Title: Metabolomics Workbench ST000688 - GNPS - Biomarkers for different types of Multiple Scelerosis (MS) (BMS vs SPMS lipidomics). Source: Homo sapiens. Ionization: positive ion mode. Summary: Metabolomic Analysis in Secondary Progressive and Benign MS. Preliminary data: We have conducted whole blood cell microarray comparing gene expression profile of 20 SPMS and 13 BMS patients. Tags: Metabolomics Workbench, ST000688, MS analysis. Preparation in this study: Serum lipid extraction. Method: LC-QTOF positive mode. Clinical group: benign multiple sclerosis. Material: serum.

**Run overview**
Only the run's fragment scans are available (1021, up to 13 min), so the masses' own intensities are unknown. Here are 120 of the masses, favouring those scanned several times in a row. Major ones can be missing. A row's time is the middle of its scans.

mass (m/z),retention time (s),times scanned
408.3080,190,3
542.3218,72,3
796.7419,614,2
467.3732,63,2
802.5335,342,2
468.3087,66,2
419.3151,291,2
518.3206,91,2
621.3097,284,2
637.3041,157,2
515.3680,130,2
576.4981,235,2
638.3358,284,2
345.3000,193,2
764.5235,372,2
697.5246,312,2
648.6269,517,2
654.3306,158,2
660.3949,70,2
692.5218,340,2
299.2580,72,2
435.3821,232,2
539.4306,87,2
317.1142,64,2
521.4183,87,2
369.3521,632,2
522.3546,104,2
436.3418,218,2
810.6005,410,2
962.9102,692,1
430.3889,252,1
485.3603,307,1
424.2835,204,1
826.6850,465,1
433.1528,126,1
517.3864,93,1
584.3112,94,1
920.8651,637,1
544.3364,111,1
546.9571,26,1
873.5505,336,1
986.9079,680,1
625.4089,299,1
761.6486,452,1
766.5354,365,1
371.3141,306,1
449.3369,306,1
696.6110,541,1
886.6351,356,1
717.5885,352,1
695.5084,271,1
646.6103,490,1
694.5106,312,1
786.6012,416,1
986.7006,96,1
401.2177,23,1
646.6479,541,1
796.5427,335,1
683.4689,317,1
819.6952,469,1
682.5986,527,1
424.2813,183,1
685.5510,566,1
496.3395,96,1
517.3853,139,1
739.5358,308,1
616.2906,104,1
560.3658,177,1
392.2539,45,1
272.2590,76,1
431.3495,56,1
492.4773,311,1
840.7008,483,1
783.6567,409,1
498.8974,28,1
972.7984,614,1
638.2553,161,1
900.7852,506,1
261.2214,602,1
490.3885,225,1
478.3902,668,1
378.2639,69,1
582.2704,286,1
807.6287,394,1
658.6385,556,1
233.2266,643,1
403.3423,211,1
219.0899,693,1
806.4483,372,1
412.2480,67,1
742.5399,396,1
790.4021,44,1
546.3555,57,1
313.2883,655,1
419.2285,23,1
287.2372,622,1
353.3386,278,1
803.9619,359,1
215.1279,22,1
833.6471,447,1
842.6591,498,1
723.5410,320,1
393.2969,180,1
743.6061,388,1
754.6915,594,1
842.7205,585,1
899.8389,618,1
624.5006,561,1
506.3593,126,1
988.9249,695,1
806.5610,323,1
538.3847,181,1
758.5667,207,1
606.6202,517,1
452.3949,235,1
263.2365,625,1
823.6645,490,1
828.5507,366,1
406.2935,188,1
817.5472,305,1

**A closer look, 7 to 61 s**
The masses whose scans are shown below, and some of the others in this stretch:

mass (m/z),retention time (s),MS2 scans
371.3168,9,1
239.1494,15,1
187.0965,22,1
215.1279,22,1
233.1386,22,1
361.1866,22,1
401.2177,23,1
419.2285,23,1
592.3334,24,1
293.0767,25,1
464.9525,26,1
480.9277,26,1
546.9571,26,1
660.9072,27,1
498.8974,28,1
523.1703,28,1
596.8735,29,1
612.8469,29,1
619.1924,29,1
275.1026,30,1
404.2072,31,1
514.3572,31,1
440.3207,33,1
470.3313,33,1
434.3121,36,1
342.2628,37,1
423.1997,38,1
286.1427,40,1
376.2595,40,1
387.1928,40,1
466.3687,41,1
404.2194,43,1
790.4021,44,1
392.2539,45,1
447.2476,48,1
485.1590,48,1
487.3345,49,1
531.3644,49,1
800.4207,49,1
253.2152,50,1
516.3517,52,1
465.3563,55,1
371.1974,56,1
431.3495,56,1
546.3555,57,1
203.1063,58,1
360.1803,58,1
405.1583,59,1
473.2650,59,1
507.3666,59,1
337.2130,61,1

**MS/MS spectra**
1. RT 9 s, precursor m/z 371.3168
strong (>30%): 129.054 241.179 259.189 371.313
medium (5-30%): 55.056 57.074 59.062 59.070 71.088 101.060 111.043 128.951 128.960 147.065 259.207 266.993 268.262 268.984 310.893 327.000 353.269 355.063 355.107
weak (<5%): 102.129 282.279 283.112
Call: Ion formula probably C22H43O4+. The call may need more than this one scan.
Candidates for C22H42O4 [M+H]+, with the chance of each: Di(2-ethylhexyl) adipate, CCCCC(CC)COC(=O)CCCCC(=O)OCC(CC)CCCC, p=0.28 | Dioctyl adipate, CCCCCCCCOC(=O)CCCCC(=O)OCCCCCCCC, p=0.05 | none of these, p=0.67
Assigned peaks: 101.060 C5H9O2+ | 111.043 C6H7O2+ | 129.054 C6H9O3+ | 147.065 C6H11O4+ | 241.179 C14H25O3+ | 259.189 C14H27O4+ | 371.313 C22H43O4+ precursor

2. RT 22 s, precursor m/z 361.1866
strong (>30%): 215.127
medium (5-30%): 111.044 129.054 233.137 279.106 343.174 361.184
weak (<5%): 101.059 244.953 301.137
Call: Ion formula probably C17H29O8+.
Candidates for C17H28O8 [M+H]+, with the chance of each: CC(C)(COC(=O)CCCCC(=O)O)COC(=O)CCCCC(=O)O, p=0.26 | 6-[5-(5-carboxypentanoyloxy)pentoxy]-6-oxohexanoic acid, O=C(O)CCCCC(=O)OCCCCCOC(=O)CCCCC(=O)O, p=0.09 | 6-[2-(5-carboxypentanoyloxy)pentoxy]-6-oxohexanoic acid, CCCC(COC(=O)CCCCC(=O)O)OC(=O)CCCCC(=O)O, p=0.06 | 6-[3-(5-carboxypentanoyloxy)pentoxy]-6-oxohexanoic acid, CCC(CCOC(=O)CCCCC(=O)O)OC(=O)CCCCC(=O)O, p=0.05 | none of these, p=0.54
Assigned peaks: 101.059 C5H9O2+ | 111.044 C6H7O2+ | 129.054 C6H9O3+ | 215.127 C11H19O4+ | 233.137 C11H21O5+ | 279.106 C11H19O8+ (C6H10 lost) | 343.174 C17H27O7+ (H2O lost) | 361.184 C17H29O8+ precursor

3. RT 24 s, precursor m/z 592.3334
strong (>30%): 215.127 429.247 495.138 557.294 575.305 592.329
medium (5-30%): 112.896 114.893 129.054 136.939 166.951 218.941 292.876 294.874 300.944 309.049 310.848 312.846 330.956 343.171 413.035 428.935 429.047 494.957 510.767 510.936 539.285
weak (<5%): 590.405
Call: Mass differences fit NH3 to 575.305, H2O + NH3 to 557.294.

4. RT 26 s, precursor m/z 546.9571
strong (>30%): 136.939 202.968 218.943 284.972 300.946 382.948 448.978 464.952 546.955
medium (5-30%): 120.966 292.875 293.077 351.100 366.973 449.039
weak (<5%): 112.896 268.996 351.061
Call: Reads as inorganic or metal-containing ion.

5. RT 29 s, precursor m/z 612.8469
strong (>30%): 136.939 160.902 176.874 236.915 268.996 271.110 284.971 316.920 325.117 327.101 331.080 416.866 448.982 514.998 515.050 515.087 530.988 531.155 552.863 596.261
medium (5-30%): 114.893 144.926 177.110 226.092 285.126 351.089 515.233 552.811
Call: Reads as inorganic or metal-containing ion. A better scan would help confirm this.

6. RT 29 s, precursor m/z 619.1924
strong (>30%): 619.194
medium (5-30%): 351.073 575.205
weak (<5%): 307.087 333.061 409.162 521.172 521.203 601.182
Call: Mass differences fit H2O to 601.182. Tentative formulas, best first: C30H36O12P+, score 0.51; C32H31N2O11+, score 0.17. Top candidate: [M+H]+ of C30H35O12P. Assuming C30H36O12P+: peaks explained: 601.182 C30H34O11P+, 575.205 C29H36O10P+, 521.172 C29H30O7P+, 351.073 C16H15O9+, 333.061 C16H13O8+.

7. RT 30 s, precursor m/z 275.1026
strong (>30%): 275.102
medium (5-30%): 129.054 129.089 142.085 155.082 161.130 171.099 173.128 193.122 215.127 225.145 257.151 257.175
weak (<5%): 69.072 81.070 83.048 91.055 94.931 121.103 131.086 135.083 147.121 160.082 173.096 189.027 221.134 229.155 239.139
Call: Small ions: 91.055 C7H7+, 81.070 C6H9+.

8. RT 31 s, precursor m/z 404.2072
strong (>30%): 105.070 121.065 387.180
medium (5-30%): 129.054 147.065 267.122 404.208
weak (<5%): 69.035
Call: Likely formula C22H26O6 ([M+NH4]+, ion C22H30NO6+).
Candidates for C22H26O6 [M+NH4]+, with the chance of each: Cc1ccc(C2OC3COC(c4ccc(C)cc4)OC3C(C(O)CO)O2)cc1, p=0.47 | Cc1cccc(C2OC3COC(c4cccc(C)c4)OC3C(C(O)CO)O2)c1, p=0.06 | Cc1ccccc1C1OC2COC(c3ccccc3C)OC2C(C(O)CO)O1, p=0.05 | Cc1ccc(C2OCC(C3OC(c4ccc(C)cc4)OC3C(O)CO)O2)cc1, p=0.04 | none of these, p=0.38
Assigned peaks: 105.070 C8H9+ | 121.065 C8H9O+ | 129.054 C6H9O3+ | 147.065 C6H11O4+ | 267.122 C14H19O5+ | 387.180 C22H27O6+ (NH3 lost) | 404.208 C22H30NO6+ precursor

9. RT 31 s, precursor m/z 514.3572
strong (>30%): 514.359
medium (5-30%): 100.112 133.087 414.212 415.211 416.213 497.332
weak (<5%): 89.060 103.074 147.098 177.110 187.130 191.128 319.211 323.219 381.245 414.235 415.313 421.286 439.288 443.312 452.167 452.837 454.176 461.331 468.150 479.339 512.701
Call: Mass differences fit NH3 to 497.332. Small ions: 100.112 C6H14N+, 89.060 C4H9O2+.

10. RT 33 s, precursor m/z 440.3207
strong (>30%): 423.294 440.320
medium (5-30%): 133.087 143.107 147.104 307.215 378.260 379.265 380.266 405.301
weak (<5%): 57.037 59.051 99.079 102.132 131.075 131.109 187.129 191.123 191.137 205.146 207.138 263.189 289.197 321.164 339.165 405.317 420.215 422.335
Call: Mass differences fit NH3 to 423.294. Small ions: 143.107 C8H15O2+.

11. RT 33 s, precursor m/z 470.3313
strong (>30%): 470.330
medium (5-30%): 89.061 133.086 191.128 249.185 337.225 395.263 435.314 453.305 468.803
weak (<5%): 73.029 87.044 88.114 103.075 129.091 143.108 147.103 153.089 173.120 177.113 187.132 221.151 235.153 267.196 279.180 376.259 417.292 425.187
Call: Mass differences fit NH3 to 453.305. Small ions: 133.086 C6H13O3+, 129.091 C7H13O2+, 89.061 C4H9O2+, 87.044 C4H7O2+, 73.029 C3H5O2+.

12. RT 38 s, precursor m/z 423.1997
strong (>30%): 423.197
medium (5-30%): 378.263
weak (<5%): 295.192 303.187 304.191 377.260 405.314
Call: Ion formula probably C20H32NaO8+. Another ion of the same compound would help confirm this.

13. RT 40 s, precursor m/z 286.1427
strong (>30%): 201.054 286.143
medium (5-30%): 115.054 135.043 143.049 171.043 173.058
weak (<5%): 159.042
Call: [M+H]+ of Piperine (C17H19NO3); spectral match. O=C(C=CC=Cc1ccc2c(c1)OCO2)N1CCCCC1.
Assigned peaks: 115.054 C9H7+ | 135.043 C8H7O2+ | 143.049 C10H7O+ | 171.043 C11H7O2+ | 173.058 C11H9O2+ from *C=CC=Cc1ccc2c(c1)OCO2 | 201.054 C12H9O3+ from *C(=O)C=CC=Cc1ccc2c(c1)OCO2 | 286.143 C17H20NO3+ precursor

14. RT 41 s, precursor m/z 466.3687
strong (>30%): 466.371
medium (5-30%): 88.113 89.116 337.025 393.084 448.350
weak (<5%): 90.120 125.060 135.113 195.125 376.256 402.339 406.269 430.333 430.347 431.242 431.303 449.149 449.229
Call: Mass differences fit 2 H2O to 430.347. Small ions: 125.060 C7H9O2+, 88.113 C5H14N+.

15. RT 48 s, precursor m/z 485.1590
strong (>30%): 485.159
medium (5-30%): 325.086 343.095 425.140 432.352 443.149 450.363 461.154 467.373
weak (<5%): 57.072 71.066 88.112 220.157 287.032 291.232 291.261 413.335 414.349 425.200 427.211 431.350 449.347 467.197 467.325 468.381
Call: Mass differences fit C2H2O to 443.149. Small ions: 88.112 C5H14N+.

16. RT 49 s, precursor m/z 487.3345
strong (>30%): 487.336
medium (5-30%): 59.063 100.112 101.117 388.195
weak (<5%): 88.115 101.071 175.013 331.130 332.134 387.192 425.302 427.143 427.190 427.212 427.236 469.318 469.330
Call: Small ions: 101.071 C4H9N2O+, 100.112 C6H14N+.

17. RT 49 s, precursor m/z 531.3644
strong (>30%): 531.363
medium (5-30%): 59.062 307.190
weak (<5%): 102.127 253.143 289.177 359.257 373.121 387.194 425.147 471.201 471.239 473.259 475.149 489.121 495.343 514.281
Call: Mass differences fit 2 H2O to 495.343. Small ions: 102.127 C6H16N+.

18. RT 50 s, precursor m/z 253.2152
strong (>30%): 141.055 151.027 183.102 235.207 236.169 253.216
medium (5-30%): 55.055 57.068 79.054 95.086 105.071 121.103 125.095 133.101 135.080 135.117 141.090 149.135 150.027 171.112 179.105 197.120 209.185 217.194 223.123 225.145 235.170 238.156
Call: Ion formula probably C16H29O2+.

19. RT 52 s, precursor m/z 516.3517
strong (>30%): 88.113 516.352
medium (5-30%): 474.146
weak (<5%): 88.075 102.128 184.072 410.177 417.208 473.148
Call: Small ions: 102.128 C6H16N+, 88.113 C5H14N+, 88.075 C4H10NO+. Tentative formulas, best first: C27H50NO8+, score 0.15.

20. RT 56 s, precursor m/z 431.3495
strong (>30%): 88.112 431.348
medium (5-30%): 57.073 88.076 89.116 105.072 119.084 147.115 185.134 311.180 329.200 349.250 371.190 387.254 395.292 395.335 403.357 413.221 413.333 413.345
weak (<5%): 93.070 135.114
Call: Small ions: 88.112 C5H14N+, 88.076 C4H10NO+.

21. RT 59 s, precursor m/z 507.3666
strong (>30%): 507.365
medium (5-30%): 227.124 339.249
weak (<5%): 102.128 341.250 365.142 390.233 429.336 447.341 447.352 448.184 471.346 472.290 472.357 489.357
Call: Mass differences fit H2O to 489.357. Small ions: 102.128 C6H16N+.

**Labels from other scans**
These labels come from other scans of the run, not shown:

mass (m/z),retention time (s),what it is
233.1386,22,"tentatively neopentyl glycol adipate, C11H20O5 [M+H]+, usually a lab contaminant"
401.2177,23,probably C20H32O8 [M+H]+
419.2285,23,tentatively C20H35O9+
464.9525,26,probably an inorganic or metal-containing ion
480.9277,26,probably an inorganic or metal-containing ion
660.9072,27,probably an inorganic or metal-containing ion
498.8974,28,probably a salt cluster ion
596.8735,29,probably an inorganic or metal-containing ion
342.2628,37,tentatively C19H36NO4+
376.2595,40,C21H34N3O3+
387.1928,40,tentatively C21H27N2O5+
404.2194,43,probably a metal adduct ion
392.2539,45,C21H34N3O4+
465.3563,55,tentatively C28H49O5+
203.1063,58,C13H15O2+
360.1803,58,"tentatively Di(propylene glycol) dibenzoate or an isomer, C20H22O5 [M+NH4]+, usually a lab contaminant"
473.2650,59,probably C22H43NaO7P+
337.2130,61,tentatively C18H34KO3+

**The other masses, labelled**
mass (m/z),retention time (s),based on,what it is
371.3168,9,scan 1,tentatively C22H43O4+
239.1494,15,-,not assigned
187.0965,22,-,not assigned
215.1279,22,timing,"probably [M+H-H2O]+ of the molecule that gives 233.1386 (tentatively neopentyl glycol adipate), usually a lab contaminant"
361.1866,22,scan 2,tentatively C17H29O8+
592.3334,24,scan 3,not assigned
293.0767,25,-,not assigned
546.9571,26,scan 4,probably an inorganic or metal-containing ion
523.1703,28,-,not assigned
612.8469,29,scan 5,probably an inorganic or metal-containing ion
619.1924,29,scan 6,not assigned
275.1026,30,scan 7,not assigned
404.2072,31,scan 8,probably C22H26O6 [M+NH4]+
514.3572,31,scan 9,not assigned
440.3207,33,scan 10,not assigned
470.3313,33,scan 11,not assigned
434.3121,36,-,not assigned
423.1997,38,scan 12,tentatively C20H32NaO8+
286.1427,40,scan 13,"putatively Piperine, C17H19NO3 [M+H]+"
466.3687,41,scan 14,not assigned
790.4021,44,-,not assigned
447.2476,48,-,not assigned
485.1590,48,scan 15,not assigned
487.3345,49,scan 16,not assigned
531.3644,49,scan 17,not assigned
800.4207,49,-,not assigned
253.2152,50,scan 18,tentatively C16H29O2+
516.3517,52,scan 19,not assigned
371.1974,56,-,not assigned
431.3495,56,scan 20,not assigned
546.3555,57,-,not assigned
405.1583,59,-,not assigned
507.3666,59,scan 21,not assigned

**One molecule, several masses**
- At 22 s, 2 masses probably come from one molecule, tentatively neopentyl glycol adipate (C11H20O5), usually a lab contaminant: 233.1386 [M+H]+ and 215.1279 [M+H-H2O]+.